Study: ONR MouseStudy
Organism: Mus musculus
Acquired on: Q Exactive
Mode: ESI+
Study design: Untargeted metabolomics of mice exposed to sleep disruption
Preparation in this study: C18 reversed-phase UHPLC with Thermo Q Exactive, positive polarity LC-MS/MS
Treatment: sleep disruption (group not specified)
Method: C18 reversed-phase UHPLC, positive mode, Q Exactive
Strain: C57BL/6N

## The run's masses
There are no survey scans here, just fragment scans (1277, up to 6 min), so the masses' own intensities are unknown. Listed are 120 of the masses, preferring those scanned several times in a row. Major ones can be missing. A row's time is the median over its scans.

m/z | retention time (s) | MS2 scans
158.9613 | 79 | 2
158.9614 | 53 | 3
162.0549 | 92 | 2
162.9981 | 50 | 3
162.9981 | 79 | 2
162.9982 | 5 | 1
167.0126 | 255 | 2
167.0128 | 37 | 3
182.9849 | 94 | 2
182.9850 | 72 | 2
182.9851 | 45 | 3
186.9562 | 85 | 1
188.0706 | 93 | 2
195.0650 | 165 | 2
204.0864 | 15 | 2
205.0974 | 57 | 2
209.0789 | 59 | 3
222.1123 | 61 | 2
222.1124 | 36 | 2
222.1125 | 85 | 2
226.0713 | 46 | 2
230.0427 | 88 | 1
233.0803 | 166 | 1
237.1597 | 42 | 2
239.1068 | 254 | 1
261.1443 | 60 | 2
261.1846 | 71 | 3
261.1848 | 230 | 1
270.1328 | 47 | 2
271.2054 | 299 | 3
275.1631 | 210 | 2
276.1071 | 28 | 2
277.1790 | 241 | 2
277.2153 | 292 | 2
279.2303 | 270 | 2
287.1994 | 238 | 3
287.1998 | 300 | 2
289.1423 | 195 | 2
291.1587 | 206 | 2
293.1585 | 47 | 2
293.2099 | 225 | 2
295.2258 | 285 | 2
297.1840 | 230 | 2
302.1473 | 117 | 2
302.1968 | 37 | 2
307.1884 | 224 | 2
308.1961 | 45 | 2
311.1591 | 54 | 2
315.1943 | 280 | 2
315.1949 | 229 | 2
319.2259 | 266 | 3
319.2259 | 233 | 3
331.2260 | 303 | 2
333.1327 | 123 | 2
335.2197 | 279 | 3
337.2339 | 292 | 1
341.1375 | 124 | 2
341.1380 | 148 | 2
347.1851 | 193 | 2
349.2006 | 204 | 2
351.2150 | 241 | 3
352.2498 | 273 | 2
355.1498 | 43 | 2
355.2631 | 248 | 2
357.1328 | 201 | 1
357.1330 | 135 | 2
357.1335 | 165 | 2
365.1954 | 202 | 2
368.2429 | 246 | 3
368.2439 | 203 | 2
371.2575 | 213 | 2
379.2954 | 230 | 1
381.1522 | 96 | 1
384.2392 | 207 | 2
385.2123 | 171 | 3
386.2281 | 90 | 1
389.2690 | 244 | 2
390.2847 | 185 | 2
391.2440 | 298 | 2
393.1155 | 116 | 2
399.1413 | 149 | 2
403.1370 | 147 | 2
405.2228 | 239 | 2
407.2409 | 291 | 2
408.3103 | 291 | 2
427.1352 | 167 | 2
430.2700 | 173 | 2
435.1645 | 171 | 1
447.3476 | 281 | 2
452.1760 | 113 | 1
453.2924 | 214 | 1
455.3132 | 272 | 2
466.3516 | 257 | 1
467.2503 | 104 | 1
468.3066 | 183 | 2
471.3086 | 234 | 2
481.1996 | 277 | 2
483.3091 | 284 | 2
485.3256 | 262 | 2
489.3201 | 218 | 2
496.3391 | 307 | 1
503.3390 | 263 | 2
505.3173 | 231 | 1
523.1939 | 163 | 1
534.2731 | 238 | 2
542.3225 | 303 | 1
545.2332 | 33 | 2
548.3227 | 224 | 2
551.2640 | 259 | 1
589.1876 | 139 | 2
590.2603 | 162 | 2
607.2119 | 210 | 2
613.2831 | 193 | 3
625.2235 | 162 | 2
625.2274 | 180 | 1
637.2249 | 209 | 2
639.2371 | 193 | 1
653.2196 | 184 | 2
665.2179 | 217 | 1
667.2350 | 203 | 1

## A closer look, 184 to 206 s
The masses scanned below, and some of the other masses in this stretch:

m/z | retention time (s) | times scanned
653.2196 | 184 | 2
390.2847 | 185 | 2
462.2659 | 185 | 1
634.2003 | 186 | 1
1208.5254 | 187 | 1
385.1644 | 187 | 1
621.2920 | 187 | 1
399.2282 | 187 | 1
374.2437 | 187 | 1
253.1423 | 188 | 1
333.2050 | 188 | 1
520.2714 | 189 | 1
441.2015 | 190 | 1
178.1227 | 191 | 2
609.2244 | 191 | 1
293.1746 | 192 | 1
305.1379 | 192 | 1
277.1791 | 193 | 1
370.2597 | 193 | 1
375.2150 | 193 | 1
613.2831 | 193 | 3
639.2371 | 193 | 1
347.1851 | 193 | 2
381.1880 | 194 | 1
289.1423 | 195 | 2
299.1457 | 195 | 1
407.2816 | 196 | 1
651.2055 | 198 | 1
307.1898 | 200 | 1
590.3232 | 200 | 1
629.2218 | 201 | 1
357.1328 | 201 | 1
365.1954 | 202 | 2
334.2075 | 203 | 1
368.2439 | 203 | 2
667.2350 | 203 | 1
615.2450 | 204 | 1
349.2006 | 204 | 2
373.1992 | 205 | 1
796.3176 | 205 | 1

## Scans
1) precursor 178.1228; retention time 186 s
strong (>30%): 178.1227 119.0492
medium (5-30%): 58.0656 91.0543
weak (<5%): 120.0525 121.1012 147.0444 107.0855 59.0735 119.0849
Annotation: Ion formula C11H16NO+; adduct and structure open. Likely class: Benzene and substituted derivatives.
Annotated peaks:
  178.1227: C11H16NO+ precursor
  121.1012: C9H13+
  119.0492: C8H7O+
  107.0855: C8H11+
  91.0543: C7H7+
  58.0656: C3H8N+
Structure candidates for C11H16NO [M]+, most likely first:
  (3-formylphenyl)methyl-trimethylazanium, C[N+](C)(C)Cc1cccc(C=O)c1 (0.34)
  (2-formylphenyl)methyl-trimethylazanium, C[N+](C)(C)Cc1ccccc1C=O (0.27)
  trimethyl(phenacyl)azanium, C[N+](C)(C)CC(=O)c1ccccc1 (0.16)
  (4-formylphenyl)methyl-trimethylazanium, C[N+](C)(C)Cc1ccc(C=O)cc1 (0.04)
  none of these (0.19)

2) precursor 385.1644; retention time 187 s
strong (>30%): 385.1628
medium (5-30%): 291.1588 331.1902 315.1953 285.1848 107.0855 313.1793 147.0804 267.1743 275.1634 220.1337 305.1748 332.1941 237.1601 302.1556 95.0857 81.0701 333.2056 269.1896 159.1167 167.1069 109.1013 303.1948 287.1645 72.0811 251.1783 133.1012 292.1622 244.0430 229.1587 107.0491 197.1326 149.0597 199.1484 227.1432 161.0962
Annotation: Ion formula probably C20H26NaO6+. This ion alone may not settle the call.
Annotated peaks:
  385.1628: C20H26NaO6+ precursor
  305.1748: C18H25O4+
  287.1645: C18H23O3+
  267.1743: C19H23O+
  229.1587: C16H21O+
  227.1432: C16H19O+
  199.1484: C15H19+
  197.1326: C15H17+
  167.1069: C10H15O2+
  161.0962: C11H13O+
  159.1167: C12H15+
  149.0597: C9H9O2+
  147.0804: C10H11O+
  133.1012: C10H13+
  109.1013: C8H13+
  107.0855: C8H11+
  107.0491: C7H7O+
  95.0857: C7H11+
  81.0701: C6H9+

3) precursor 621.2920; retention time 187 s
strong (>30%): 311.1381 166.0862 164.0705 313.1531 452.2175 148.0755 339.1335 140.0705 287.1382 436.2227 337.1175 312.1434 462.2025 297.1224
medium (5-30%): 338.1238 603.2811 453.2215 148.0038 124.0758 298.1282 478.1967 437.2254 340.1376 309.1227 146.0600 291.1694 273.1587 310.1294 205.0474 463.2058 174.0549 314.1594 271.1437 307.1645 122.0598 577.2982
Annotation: Ion C33H41N4O8+, likely [M+H]+ of C33H40N4O8; structure open. Likely class: Tetrapyrroles and derivatives.
Annotated peaks:
  603.2811: C33H39N4O7+
  577.2982: C32H41N4O6+
  478.1967: C26H28N3O6+
  462.2025: C26H28N3O5+
  452.2175: C25H30N3O5+
  436.2227: C25H30N3O4+
  339.1335: C19H19N2O4+
  338.1238: C16H20NO7+
  337.1175: C19H17N2O4+
  313.1531: C18H21N2O3+
  311.1381: C18H19N2O3+
  310.1294: C15H20NO6+
  309.1227: C18H17N2O3+
  307.1645: C16H23N2O4+
  297.1224: C17H17N2O3+
  291.1694: C16H23N2O3+
  287.1382: C16H19N2O3+
  273.1587: C16H21N2O2+
  271.1437: C16H19N2O2+
  205.0474: C9H7N3O3+•
  174.0549: C10H8NO2+
  166.0862: C9H12NO2+
  164.0705: C9H10NO2+
  148.0755: C9H10NO+
  146.0600: C9H8NO+
  140.0705: C7H10NO2+
  124.0758: C7H10NO+
  122.0598: C7H8NO+

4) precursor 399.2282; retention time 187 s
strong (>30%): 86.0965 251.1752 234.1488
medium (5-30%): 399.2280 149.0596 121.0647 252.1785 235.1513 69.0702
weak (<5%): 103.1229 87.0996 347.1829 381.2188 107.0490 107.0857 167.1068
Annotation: Ion C23H31N2O4+, likely [M+H]+ of C23H30N2O4; structure open. Likely class: Phenols.
Annotated peaks:
  399.2280: C23H31N2O4+ precursor
  251.1752: C14H23N2O2+
  234.1488: C14H20NO2+
  149.0596: C9H9O2+
  121.0647: C8H9O+
  103.1229: C5H15N2+
  86.0965: C5H12N+
  69.0702: C5H9+

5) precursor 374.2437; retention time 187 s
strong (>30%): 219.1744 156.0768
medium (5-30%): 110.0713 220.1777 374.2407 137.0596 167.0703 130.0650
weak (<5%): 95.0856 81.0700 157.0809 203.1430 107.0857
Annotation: Ion C21H32N3O3+, likely [M+H]+ of C21H31N3O3; structure open. Likely class: Carboxylic acids and derivatives.
Annotated peaks:
  374.2407: C21H32N3O3+ precursor
  219.1744: C15H23O+
  167.0703: C9H11O3+
  156.0768: C6H10N3O2+
  137.0596: C8H9O2+
  130.0650: C9H8N+
  110.0713: C5H8N3+
Structure candidates for C21H31N3O3 [M+H]+, most likely first:
  CC(C)(C)c1cc(CNC(Cc2cnc[nH]2)C(=O)O)cc(C(C)(C)C)c1O (in silico) (0.20)
  none of these (0.80)

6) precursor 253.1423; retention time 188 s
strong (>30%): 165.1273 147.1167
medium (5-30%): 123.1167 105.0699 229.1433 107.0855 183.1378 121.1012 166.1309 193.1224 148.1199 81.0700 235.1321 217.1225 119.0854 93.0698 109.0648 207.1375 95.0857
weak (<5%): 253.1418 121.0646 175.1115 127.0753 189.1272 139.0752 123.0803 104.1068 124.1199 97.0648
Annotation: Ion formula C14H21O4+; adduct and structure open.
Annotated peaks:
  253.1418: C14H21O4+ precursor
  235.1321: C14H19O3+
  217.1225: C14H17O2+
  207.1375: C13H19O2+
  193.1224: C12H17O2+
  189.1272: C13H17O+
  183.1378: C11H19O2+
  175.1115: C12H15O+
  165.1273: C11H17O+
  147.1167: C11H15+
  139.0752: C8H11O2+
  127.0753: C7H11O2+
  123.1167: C9H15+
  121.1012: C9H13+
  121.0646: C8H9O+
  119.0854: C9H11+
  109.0648: C7H9O+
  107.0855: C8H11+
  105.0699: C8H9+
  95.0857: C7H11+
  93.0698: C7H9+
  81.0700: C6H9+

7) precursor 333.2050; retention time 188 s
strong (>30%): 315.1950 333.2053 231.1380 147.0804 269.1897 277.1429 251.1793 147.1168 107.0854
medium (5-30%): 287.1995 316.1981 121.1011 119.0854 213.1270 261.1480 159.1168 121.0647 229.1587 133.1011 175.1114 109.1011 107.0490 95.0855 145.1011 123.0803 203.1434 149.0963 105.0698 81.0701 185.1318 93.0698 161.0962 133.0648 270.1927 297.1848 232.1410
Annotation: Ion formula C20H29O4+; adduct and structure open.
Annotated peaks:
  333.2053: C20H29O4+ precursor
  315.1950: C20H27O3+
  297.1848: C20H25O2+
  287.1995: C19H27O2+
  277.1429: C16H21O4+
  269.1897: C19H25O+
  261.1480: C16H21O3+
  251.1793: C19H23+
  231.1380: C15H19O2+
  229.1587: C16H21O+
  213.1270: C15H17O+
  203.1434: C14H19O+
  185.1318: C14H17+
  175.1114: C12H15O+
  161.0962: C11H13O+
  159.1168: C12H15+
  149.0963: C10H13O+
  147.1168: C11H15+
  147.0804: C10H11O+
  145.1011: C11H13+
  133.1011: C10H13+
  133.0648: C9H9O+
  123.0803: C8H11O+
  121.1011: C9H13+
  121.0647: C8H9O+
  119.0854: C9H11+
  109.1011: C8H13+
  107.0854: C8H11+
  107.0490: C7H7O+
  105.0698: C8H9+
  95.0855: C7H11+
  93.0698: C7H9+
  81.0701: C6H9+

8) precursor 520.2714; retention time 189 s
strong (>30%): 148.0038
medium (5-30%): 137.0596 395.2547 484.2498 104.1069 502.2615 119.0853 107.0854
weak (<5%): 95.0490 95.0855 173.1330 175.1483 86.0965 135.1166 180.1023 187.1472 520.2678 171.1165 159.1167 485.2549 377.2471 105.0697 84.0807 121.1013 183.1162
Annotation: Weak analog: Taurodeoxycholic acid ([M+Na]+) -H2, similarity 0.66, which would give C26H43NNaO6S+. Formula candidates: C31H38NO6+, score 0.46; C26H43NNaO6S+, score 0.21. Losses from the precursor: 2 H2O to 484.2498. Fragments with one fitting formula: 119.0853 C9H11+, 107.0854 C8H11+, 104.1069 C5H14NO+.

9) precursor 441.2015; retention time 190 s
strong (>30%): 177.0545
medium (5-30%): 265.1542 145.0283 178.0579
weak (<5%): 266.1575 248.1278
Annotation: [M+H]+ of Diferuloyl putrescine (C24H28N2O6); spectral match. COc1cc(C=CC(=O)NCCCCNC(=O)C=Cc2ccc(O)c(OC)c2)ccc1O. (Benzenoids > Phenols).
Annotated peaks:
  265.1542: C14H21N2O3+ (piece *NCCCCNC(=O)C=Cc1ccc(O)c(OC)c1)
  248.1278: C14H18NO3+ (piece *CCCCNC(=O)C=Cc1ccc(O)c(OC)c1)
  177.0545: C10H9O3+ feruloyl acylium
  145.0283: C9H5O2+

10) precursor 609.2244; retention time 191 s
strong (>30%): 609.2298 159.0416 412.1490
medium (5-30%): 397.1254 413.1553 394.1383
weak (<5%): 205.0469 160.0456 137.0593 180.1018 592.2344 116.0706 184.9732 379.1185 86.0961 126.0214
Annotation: Tentatively COc1cc(CC2COC(c3cc(OC)c(OC(CO)C(O)c4ccc(O)c(OC)c4)c(OC)c3)C2CO)ccc1O or a related isomer (C31H38O11, [M+Na]+).
Annotated peaks:
  609.2298: C31H38NaO11+ precursor
  205.0469: C9H10NaO4+
  159.0416: C8H8NaO2+
  137.0593: C8H9O2+
Structure candidates for C31H38O11 [M+Na]+, most likely first:
  COc1cc(CC2COC(c3cc(OC)c(OC(CO)C(O)c4ccc(O)c(OC)c4)c(OC)c3)C2CO)ccc1O (0.25)
  COc1cc(C(O)C(CO)Oc2c(OC)cc(C3Oc4c(OC)cc(CCCO)cc4C3CO)cc2OC)ccc1O (0.24)
  none of these (0.51)

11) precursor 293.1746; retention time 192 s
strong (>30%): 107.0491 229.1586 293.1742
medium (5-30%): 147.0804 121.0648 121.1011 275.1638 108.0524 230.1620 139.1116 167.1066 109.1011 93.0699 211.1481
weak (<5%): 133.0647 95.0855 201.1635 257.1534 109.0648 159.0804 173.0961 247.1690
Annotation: Ion C17H25O4+, likely [M+H]+ of C17H24O4; structure open.
Annotated peaks:
  293.1742: C17H25O4+ precursor
  275.1638: C17H23O3+
  229.1586: C16H21O+
  211.1481: C16H19+
  167.1066: C10H15O2+
  147.0804: C10H11O+
  139.1116: C9H15O+
  133.0647: C9H9O+
  121.1011: C9H13+
  121.0648: C8H9O+
  109.1011: C8H13+
  107.0491: C7H7O+
  95.0855: C7H11+
  93.0699: C7H9+
Structure candidates for C17H24O4 [M+H]+, most likely first:
  CC1(C(=O)O)CCCC2(C)C1CCC1=CC(=O)CCC12O (0.33)
  Aquilarabietic acid K, CC1(C(=O)O)CCCC2(C)C3CCC(=O)CC3C(=O)CC12 (0.03)
  none of these (0.64)

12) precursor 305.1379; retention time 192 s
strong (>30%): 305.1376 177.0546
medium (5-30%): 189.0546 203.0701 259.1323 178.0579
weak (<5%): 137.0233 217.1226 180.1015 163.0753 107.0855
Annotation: Ion C17H21O5+, likely [M+H]+ of C17H20O5; structure open. Likely class: Prenol lipids.
Annotated peaks:
  305.1376: C17H21O5+ precursor
  259.1323: C16H19O3+
  217.1226: C14H17O2+
  203.0701: C12H11O3+
  189.0546: C11H9O3+
  177.0546: C10H9O3+
  163.0753: C10H11O2+
  137.0233: C7H5O3+
Structure candidates for C17H20O5 [M+H]+, most likely first:
  CC1(C(=O)O)CCCC2(C)c3cc(O)c(O)cc3C(=O)CC12 (in silico) (0.09)
  CC1(C(=O)O)CCCC2(C)c3ccc(O)c(O)c3C(=O)CC12 (in silico) (0.06)
  none of these (0.85)

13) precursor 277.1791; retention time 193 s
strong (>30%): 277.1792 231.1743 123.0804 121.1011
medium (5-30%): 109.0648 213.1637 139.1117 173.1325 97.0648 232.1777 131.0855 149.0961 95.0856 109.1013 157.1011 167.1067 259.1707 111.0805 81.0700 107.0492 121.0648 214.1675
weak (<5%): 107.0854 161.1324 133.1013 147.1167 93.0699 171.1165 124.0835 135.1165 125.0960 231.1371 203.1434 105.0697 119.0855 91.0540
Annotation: Ion formula C17H25O3+; adduct and structure open.
Annotated peaks:
  277.1792: C17H25O3+ precursor
  259.1707: C17H23O2+
  231.1743: C16H23O+
  231.1371: C15H19O2+
  213.1637: C16H21+
  203.1434: C14H19O+
  173.1325: C13H17+
  171.1165: C13H15+
  167.1067: C10H15O2+
  161.1324: C12H17+
  157.1011: C12H13+
  149.0961: C10H13O+
  147.1167: C11H15+
  139.1117: C9H15O+
  135.1165: C10H15+
  133.1013: C10H13+
  131.0855: C10H11+
  125.0960: C8H13O+
  123.0804: C8H11O+
  121.1011: C9H13+
  121.0648: C8H9O+
  119.0855: C9H11+
  111.0805: C7H11O+
  109.1013: C8H13+
  109.0648: C7H9O+
  107.0854: C8H11+
  107.0492: C7H7O+
  105.0697: C8H9+
  97.0648: C6H9O+
  95.0856: C7H11+
  93.0699: C7H9+
  91.0540: C7H7+
  81.0700: C6H9+

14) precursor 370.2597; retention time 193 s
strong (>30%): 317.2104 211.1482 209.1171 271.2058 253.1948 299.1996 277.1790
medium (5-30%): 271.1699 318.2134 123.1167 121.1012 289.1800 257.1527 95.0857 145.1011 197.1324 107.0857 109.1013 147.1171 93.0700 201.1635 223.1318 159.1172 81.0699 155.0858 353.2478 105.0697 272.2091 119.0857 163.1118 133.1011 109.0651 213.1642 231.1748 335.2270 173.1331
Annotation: Ion C20H36NO5+, likely [M+NH4]+ of C20H32O5; structure open.
Annotated peaks:
  317.2104: C20H29O3+
  299.1996: C20H27O2+
  289.1800: C18H25O3+
  277.1790: C17H25O3+
  271.2058: C19H27O+
  271.1699: C18H23O2+
  257.1527: C17H21O2+
  253.1948: C19H25+
  223.1318: C13H19O3+
  209.1171: C12H17O3+
  201.1635: C15H21+
  197.1324: C15H17+
  173.1331: C13H17+
  163.1118: C11H15O+
  159.1172: C12H15+
  155.0858: C12H11+
  147.1171: C11H15+
  145.1011: C11H13+
  133.1011: C10H13+
  123.1167: C9H15+
  121.1012: C9H13+
  119.0857: C9H11+
  109.1013: C8H13+
  109.0651: C7H9O+
  107.0857: C8H11+
  105.0697: C8H9+
  95.0857: C7H11+
  93.0700: C7H9+
  81.0699: C6H9+

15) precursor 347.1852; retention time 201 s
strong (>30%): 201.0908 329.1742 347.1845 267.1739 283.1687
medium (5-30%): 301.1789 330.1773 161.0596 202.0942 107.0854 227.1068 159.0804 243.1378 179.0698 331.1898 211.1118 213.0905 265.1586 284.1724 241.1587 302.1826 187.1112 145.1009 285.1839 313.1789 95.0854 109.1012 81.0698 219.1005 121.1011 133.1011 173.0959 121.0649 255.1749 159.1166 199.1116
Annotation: Ion formula C20H27O5+; adduct and structure open.
Annotated peaks:
  347.1845: C20H27O5+ precursor
  329.1742: C20H25O4+
  301.1789: C19H25O3+
  285.1839: C19H25O2+
  283.1687: C19H23O2+
  267.1739: C19H23O+
  265.1586: C19H21O+
  255.1749: C18H23O+
  243.1378: C16H19O2+
  241.1587: C17H21O+
  227.1068: C15H15O2+
  219.1005: C13H15O3+
  213.0905: C14H13O2+
  211.1118: C15H15O+
  201.0908: C13H13O2+
  199.1116: C14H15O+
  187.1112: C13H15O+
  179.0698: C10H11O3+
  173.0959: C12H13O+
  161.0596: C10H9O2+
  159.1166: C12H15+
  159.0804: C11H11O+
  145.1009: C11H13+
  133.1011: C10H13+
  121.1011: C9H13+
  121.0649: C8H9O+
  109.1012: C8H13+
  107.0854: C8H11+
  95.0854: C7H11+
  81.0698: C6H9+

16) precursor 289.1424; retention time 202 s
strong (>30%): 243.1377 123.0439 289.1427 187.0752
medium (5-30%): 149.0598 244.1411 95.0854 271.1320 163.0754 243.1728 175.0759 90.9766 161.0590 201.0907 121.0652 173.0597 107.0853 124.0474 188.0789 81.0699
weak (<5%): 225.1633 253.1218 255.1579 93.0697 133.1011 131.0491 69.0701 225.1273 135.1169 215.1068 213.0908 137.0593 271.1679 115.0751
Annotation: Ion C17H21O4+, likely [M+H]+ of C17H20O4; structure open.
Annotated peaks:
  289.1427: C17H21O4+ precursor
  271.1320: C17H19O3+
  253.1218: C17H17O2+
  243.1377: C16H19O2+
  201.0907: C13H13O2+
  187.0752: C12H11O2+
  175.0759: C11H11O2+
  173.0597: C11H9O2+
  163.0754: C10H11O2+
  161.0590: C10H9O2+
  149.0598: C9H9O2+
  133.1011: C10H13+
  131.0491: C9H7O+
  123.0439: C7H7O2+
  121.0652: C8H9O+
  107.0853: C8H11+
  95.0854: C7H11+
  93.0697: C7H9+
  81.0699: C6H9+

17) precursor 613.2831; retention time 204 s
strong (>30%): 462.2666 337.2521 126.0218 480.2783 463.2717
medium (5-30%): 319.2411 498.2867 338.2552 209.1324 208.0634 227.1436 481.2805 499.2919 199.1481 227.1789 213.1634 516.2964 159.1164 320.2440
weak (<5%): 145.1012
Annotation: Tentatively 3-Sulfocholyltaurine, CC(CCC(=O)NCCS(=O)(=O)O)C1CCC2C3C(O)CC4CC(OS(=O)(=O)O)CCC4(C)C3CC(O)C12C or a related isomer (C26H45NO10S2, [M+NH4]+). Likely class: Steroids and steroid derivatives.
Annotated peaks:
  516.2964: C26H46NO7S+
  462.2666: C22H40NO9+
  227.1789: C17H23+
  227.1436: C16H19O+
  213.1634: C16H21+
  208.0634: C7H14NO4S+
  199.1481: C15H19+
  159.1164: C12H15+
  126.0218: C2H8NO3S+
Structure candidates for C26H45NO10S2 [M+NH4]+, most likely first:
  3-Sulfocholyltaurine, CC(CCC(=O)NCCS(=O)(=O)O)C1CCC2C3C(O)CC4CC(OS(=O)(=O)O)CCC4(C)C3CC(O)C12C (0.28)
  CC(CCC(=O)NCCS(=O)(=O)O)C1CCC2C3C(OS(=O)(=O)O)CC4CC(O)CCC4(C)C3CC(O)C12C (0.14)
  CC(CCC(=O)NCCS(=O)(=O)O)C1CCC2C3C(O)CC4CC(O)CCC4(C)C3CC(OS(=O)(=O)O)C12C (in silico) (0.03)
  none of these (0.55)

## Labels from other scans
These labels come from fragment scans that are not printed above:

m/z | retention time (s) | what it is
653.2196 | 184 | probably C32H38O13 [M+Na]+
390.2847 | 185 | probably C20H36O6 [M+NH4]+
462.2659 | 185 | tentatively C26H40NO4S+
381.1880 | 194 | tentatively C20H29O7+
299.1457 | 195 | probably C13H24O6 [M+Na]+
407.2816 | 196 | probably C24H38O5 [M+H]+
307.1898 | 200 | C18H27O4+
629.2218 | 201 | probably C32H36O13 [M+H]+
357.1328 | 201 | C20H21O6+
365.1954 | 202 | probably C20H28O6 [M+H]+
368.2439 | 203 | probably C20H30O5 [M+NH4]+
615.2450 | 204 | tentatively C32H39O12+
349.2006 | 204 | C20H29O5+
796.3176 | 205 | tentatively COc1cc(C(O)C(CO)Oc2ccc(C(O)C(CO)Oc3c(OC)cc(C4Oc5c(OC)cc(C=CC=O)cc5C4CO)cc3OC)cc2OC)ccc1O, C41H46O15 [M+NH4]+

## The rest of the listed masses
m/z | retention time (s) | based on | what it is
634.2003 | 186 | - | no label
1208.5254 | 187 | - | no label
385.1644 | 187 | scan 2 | tentatively C20H26NaO6+
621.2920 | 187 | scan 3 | probably C33H40N4O8 [M+H]+
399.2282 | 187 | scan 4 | probably C23H30N2O4 [M+H]+
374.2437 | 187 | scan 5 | probably C21H31N3O3 [M+H]+
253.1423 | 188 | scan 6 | C14H21O4+
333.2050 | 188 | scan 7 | C20H29O4+
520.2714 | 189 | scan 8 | no label
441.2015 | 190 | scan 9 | putatively Diferuloyl putrescine, C24H28N2O6 [M+H]+
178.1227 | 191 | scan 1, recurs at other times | C11H16NO+ (perhaps background, or a peak's tail)
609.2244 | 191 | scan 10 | tentatively COc1cc(CC2COC(c3cc(OC)c(OC(CO)C(O)c4ccc(O)c(OC)c4)c(OC)c3)C2CO)ccc1O or an isomer, C31H38O11 [M+Na]+
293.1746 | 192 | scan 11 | probably C17H24O4 [M+H]+
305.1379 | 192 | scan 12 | probably C17H20O5 [M+H]+
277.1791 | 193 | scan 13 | C17H25O3+
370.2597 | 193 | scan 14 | probably C20H32O5 [M+NH4]+
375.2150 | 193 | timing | probably [M+Na]+ of the molecule that gives 370.2597 (C20H32O5)
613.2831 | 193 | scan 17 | tentatively 3-Sulfocholyltaurine or an isomer, C26H45NO10S2 [M+NH4]+
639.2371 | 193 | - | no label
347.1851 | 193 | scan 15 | C20H27O5+
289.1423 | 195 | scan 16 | probably C17H20O4 [M+H]+
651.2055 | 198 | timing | probably [M+Na]+ of the molecule that gives 629.2218 (C32H36O13)
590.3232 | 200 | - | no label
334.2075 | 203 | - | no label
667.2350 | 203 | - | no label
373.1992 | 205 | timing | probably [M+Na]+ of the molecule that gives 368.2439 (C20H30O5)

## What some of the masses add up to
- At 193 s, 2 masses probably come from one molecule, C20H32O5: 370.2597 [M+NH4]+ and 375.2150 [M+Na]+.
- At 201 s, 2 masses probably come from one molecule, C32H36O13: 629.2218 [M+H]+ and 651.2055 [M+Na]+.
- At 203 s, 2 masses probably come from one molecule, C20H30O5: 368.2439 [M+NH4]+ and 373.1992 [M+Na]+.